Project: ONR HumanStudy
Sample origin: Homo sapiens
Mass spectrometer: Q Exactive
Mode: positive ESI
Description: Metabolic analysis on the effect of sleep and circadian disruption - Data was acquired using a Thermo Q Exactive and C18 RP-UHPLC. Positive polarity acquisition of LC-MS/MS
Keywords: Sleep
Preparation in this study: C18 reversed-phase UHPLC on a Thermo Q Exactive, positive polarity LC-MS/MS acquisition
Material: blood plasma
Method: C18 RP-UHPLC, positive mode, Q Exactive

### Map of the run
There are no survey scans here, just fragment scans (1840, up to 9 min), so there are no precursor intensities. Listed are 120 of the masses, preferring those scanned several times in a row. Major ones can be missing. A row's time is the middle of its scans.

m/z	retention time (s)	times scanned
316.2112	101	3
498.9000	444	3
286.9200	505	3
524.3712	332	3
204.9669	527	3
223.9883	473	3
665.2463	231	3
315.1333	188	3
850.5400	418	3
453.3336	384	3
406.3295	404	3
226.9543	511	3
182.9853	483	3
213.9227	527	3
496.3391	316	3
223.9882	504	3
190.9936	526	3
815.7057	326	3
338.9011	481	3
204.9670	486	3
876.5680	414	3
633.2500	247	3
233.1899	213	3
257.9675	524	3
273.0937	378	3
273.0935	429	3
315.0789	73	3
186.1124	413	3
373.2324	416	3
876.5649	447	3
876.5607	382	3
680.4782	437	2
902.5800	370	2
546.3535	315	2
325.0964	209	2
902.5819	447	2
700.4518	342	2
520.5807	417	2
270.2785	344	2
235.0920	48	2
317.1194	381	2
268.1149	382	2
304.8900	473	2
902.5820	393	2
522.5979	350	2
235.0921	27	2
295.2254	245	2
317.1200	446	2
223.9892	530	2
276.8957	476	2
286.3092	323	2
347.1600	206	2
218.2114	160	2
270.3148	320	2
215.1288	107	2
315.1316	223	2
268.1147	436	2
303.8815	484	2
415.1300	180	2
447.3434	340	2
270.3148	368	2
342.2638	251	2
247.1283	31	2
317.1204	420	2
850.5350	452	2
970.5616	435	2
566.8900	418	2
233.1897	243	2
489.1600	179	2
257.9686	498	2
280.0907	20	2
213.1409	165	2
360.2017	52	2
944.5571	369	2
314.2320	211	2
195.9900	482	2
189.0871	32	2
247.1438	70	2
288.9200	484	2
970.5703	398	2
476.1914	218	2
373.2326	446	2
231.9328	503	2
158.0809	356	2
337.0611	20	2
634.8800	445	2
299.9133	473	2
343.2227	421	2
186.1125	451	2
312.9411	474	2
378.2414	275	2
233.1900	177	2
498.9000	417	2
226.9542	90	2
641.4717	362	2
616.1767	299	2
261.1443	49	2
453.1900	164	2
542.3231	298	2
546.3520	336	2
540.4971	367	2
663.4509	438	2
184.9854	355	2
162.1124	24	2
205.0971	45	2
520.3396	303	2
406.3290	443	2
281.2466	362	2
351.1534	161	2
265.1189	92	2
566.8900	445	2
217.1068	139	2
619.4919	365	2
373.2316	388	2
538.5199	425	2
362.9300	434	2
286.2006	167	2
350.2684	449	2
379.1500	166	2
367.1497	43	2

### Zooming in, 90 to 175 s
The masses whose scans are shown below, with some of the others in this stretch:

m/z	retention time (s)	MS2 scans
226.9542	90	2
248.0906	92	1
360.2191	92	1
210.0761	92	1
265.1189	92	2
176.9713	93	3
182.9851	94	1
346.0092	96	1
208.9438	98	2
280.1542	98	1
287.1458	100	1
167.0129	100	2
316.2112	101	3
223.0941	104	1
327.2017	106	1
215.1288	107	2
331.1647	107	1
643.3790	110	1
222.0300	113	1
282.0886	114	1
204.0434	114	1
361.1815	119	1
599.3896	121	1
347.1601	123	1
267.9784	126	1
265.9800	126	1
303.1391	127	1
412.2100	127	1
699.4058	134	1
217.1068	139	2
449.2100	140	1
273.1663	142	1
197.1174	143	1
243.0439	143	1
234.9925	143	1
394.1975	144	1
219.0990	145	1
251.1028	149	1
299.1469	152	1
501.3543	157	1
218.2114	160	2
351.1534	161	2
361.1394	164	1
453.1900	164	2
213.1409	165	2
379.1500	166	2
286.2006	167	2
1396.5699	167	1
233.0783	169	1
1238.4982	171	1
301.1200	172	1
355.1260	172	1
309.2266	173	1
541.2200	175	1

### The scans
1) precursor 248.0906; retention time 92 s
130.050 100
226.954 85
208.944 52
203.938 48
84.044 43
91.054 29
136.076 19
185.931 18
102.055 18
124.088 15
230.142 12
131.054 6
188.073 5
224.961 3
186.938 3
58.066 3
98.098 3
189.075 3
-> Best ion formula, uncertain: C13H14NO4+.

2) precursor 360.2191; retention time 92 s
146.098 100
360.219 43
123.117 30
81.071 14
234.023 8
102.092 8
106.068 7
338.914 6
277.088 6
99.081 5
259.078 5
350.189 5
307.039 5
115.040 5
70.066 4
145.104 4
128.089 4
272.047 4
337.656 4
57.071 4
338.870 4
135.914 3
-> Low-mass fragments fit 123.117 C9H15+, 102.092 C5H12NO+, 81.071 C6H9+. No formula scored well. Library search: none.

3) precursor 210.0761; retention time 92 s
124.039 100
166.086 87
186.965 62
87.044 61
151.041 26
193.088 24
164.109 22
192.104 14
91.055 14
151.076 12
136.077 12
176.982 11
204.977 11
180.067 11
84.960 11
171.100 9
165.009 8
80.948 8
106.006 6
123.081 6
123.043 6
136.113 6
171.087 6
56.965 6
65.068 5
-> The ion is C10H12NO4+. Estimated probability 0.95.
Annotated peaks:
- 166.086 C9H12NO2+ loss of CO2
- 124.039 C6H6NO2+ loss of C4H6O2
- 123.081 C8H11O+ loss of C2HNO3
- 91.055 C7H7+ loss of C3H5NO4
- 87.044 C4H7O2+ loss of C6H5NO2

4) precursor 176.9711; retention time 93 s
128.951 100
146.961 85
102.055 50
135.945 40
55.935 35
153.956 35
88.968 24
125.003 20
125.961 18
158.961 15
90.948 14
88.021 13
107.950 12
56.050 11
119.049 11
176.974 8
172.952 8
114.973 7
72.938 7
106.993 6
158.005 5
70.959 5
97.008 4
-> Likely inorganic or metal-containing ion. Estimated probability 0.80.

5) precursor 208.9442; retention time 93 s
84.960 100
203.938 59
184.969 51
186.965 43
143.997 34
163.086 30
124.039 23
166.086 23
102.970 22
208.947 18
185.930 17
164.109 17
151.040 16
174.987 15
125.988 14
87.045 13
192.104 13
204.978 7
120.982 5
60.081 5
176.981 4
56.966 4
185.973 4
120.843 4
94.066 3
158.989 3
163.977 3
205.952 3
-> Likely inorganic or metal-containing ion. Estimated probability 0.80.

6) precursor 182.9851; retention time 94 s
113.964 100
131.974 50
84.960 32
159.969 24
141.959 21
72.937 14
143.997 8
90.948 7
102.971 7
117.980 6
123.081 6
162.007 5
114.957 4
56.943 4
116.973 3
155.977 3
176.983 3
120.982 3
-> Likely inorganic or metal-containing ion. Estimated probability 0.80.

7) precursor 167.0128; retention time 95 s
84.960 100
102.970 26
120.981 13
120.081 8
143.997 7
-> Likely inorganic or metal-containing ion. Estimated probability 0.80.

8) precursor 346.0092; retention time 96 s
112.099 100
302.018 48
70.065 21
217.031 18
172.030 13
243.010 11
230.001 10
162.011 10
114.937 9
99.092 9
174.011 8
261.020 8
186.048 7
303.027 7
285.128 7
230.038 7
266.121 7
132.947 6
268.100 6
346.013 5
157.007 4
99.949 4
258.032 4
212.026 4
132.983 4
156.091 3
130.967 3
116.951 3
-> Precursor loses CO2 to 302.018. Low-mass fragments fit 99.092 C5H11N2+, 70.065 C4H8N+. Often a marker: 70.065 (proline immonium); isomers are possible. No formula scored well. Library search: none.

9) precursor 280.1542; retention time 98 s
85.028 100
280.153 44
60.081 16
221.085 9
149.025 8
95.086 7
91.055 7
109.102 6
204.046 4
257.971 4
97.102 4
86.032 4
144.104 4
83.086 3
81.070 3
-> The ion is C15H22NO4+. Estimated probability 1.00.
Annotated peaks:
- 280.153 C15H22NO4+ (precursor)
- 95.086 C7H11+ loss of C8H11NO4
- 91.055 C7H7+ loss of C8H15NO4
- 85.028 C4H5O2+ loss of C11H17NO2
- 60.081 C3H10N+

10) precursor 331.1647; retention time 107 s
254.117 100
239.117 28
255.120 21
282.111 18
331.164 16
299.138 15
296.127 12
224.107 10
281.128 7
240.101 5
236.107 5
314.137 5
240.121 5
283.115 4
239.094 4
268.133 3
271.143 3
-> C18H23N2O4+; most likely C18H22N2O4 as [M+H]+. No structure assigned. Estimated probability 0.82.
Annotated peaks:
- 331.164 C18H23N2O4+ (precursor)
- 314.137 C18H20NO4+ loss of NH3
- 299.138 C17H19N2O3+ loss of CH4O
- 296.127 C18H18NO3+ loss of H2O + NH3
- 282.111 C17H16NO3+
- 281.128 C17H17N2O2+
- 254.117 C16H16NO2+ loss of C2H7NO2
- 240.101 C15H14NO2+ loss of C3H9NO2
- 239.117 C15H15N2O+ loss of C3H8O3
- 236.107 C16H14NO+
- 224.107 C15H14NO+ loss of C3H9NO3

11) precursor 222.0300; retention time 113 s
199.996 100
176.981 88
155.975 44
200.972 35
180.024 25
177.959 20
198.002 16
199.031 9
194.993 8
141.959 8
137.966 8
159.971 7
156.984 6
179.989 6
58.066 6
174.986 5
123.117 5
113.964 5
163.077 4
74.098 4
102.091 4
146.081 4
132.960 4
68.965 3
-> Low-mass fragments fit 58.066 C3H8N+. No formula scored well. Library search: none.

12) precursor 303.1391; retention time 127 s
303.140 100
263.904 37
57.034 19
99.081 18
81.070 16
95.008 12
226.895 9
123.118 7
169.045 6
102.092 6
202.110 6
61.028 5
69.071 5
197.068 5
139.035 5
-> Low-mass fragments fit 102.092 C5H12NO+, 99.081 C6H11O+, 81.070 C6H9+, 69.071 C5H9+, 61.028 C2H5O2+, 57.034 C3H5O+. No formula scored well. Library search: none.

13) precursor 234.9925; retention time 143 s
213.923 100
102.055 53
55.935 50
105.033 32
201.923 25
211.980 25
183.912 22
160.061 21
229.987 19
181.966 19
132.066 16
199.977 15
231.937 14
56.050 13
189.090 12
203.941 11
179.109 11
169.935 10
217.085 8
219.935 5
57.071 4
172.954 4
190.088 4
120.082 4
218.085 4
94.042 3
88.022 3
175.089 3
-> Likely iron adduct ion: FeC6H12N2O2Cl+. Estimated probability 0.56.

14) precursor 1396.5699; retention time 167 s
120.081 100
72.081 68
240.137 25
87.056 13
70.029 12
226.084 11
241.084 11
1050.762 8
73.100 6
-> Low-mass fragments fit 120.081 C8H10N+, 87.056 C3H7N2O+, 73.100 C5H13+, 72.081 C4H10N+, 70.029 C3H4NO+. Often a marker: 120.081 (phenylalanine immonium); isomers are possible. No formula scored well. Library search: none.

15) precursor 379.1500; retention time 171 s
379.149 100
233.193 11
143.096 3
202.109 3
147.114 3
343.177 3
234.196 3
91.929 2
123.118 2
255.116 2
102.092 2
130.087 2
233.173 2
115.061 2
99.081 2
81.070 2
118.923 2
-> Low-mass fragments fit 102.092 C5H12NO+, 99.081 C6H11O+, 81.070 C6H9+. No formula scored well. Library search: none.

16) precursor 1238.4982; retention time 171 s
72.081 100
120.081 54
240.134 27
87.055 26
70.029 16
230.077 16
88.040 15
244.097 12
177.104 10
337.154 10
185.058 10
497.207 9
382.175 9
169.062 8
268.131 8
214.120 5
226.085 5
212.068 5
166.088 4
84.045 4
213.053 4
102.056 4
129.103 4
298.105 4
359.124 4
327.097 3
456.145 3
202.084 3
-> Low-mass fragments fit 120.081 C8H10N+, 88.040 C3H6NO2+, 87.055 C3H7N2O+, 72.081 C4H10N+, 70.029 C3H4NO+. Often a marker: 120.081 (phenylalanine immonium); isomers are possible. No formula scored well. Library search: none.

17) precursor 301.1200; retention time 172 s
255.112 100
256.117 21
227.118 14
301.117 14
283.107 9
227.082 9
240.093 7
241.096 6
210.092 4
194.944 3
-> C16H17N2O4+; most likely C16H16N2O4 as [M+H]+. No structure assigned. Estimated probability 0.83.
Annotated peaks:
- 301.117 C16H17N2O4+ (precursor)
- 283.107 C16H15N2O3+ loss of H2O
- 255.112 C15H15N2O2+ loss of CH2O2
- 241.096 C14H13N2O2+ loss of C2H4O2
- 227.118 C14H15N2O+ loss of C2H2O3
- 227.082 C13H11N2O2+ loss of C3H6O2
Chance of each structure for C16H16N2O4 [M+H]+:
- C=CC1=C(C)C(=CC2=C(C)C(=CCC(=O)O)C(=O)N2)NC1=O (in silico): 5%
- C=CC1=C(C)C(=O)NC1=CC1=C(C)C(=CCC(=O)O)C(=O)N1 (in silico): 5%
- none of these: 90%

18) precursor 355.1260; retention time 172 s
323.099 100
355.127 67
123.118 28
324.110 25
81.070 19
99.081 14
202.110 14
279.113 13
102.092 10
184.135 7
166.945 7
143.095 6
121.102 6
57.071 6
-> Best ion formula, uncertain: C17H20N2NaO5+. Estimated probability 0.77.
Annotated peaks:
- 355.127 C17H20N2NaO5+ (precursor)
- 324.110 C16H17N2NaO4+•
- 323.099 C16H16N2NaO4+ loss of CH4O
- 279.113 C17H15N2O2+
- 202.110 C12H14N2O+•
- 121.102 C9H13+
- 102.092 C5H12NO+
- 81.070 C6H9+
- 57.071 C4H9+

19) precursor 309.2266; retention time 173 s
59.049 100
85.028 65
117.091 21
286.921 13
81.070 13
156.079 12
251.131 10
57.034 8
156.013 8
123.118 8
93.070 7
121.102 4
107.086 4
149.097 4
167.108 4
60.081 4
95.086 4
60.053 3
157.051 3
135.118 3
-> [M+H]+ of C15H32O6; best candidate, uncertain: PPG (5), CC(O)COC(C)COC(C)COC(C)COC(C)CO. Estimated probability 0.58. Class: Organooxygen compounds.
Annotated peaks:
- 121.102 C9H13+
- 117.091 C6H13O2+ loss of C9H20O4
- 107.086 C8H11+
- 93.070 C7H9+
- 85.028 C4H5O2+
- 81.070 C6H9+
- 59.049 C3H7O+
- 57.034 C3H5O+
Chance of each structure for C15H32O6 [M+H]+:
- PPG (5), CC(O)COC(C)COC(C)COC(C)COC(C)CO: 58%
- CC(O)COCC(C)OC(C)COCC(C)OC(C)CO: 3%
- none of these: 39%

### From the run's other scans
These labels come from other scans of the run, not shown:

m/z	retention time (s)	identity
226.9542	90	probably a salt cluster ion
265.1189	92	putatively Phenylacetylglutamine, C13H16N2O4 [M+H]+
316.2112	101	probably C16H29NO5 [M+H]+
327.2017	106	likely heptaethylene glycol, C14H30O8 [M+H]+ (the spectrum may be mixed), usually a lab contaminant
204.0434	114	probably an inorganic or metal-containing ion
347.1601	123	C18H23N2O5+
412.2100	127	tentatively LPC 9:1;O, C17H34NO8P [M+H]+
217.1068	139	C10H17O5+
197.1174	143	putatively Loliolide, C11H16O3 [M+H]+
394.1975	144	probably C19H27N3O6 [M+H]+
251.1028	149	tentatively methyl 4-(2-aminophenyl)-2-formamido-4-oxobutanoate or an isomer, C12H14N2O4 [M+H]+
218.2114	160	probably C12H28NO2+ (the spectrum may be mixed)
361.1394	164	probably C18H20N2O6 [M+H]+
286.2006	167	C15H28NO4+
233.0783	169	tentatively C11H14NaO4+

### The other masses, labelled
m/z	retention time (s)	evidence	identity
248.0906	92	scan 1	tentatively C13H14NO4+
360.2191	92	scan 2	no label
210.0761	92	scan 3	C10H12NO4+
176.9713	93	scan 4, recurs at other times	probably an inorganic or metal-containing ion (perhaps background, or a peak's tail)
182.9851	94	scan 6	probably an inorganic or metal-containing ion
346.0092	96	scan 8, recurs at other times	no label (perhaps background, or a peak's tail)
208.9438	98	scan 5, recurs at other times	probably an inorganic or metal-containing ion (perhaps background, or a peak's tail)
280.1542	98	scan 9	C15H22NO4+
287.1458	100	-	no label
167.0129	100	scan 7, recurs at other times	probably an inorganic or metal-containing ion (perhaps background, or a peak's tail)
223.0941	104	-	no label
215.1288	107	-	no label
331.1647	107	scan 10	probably C18H22N2O4 [M+H]+
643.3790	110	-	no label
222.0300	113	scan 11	no label
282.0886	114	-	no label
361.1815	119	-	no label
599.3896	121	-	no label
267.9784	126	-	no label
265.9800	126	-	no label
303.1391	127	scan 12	no label
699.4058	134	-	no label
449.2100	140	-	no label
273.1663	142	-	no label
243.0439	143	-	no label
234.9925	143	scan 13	probably an iron adduct ion
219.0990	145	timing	probably [M+Na]+ of the molecule that gives 197.1174 (putatively Loliolide)
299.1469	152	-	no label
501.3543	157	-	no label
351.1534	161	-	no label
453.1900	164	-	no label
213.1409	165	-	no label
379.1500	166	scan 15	no label
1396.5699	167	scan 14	no label
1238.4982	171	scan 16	no label
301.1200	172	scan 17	probably C16H16N2O4 [M+H]+
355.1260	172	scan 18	tentatively C17H20N2NaO5+
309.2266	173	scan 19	tentatively PPG (5), C15H32O6 [M+H]+, usually a lab contaminant
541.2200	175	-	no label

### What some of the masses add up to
- At 143 s, 2 masses probably come from one molecule, putatively Loliolide (C11H16O3): 197.1174 [M+H]+ and 219.0990 [M+Na]+.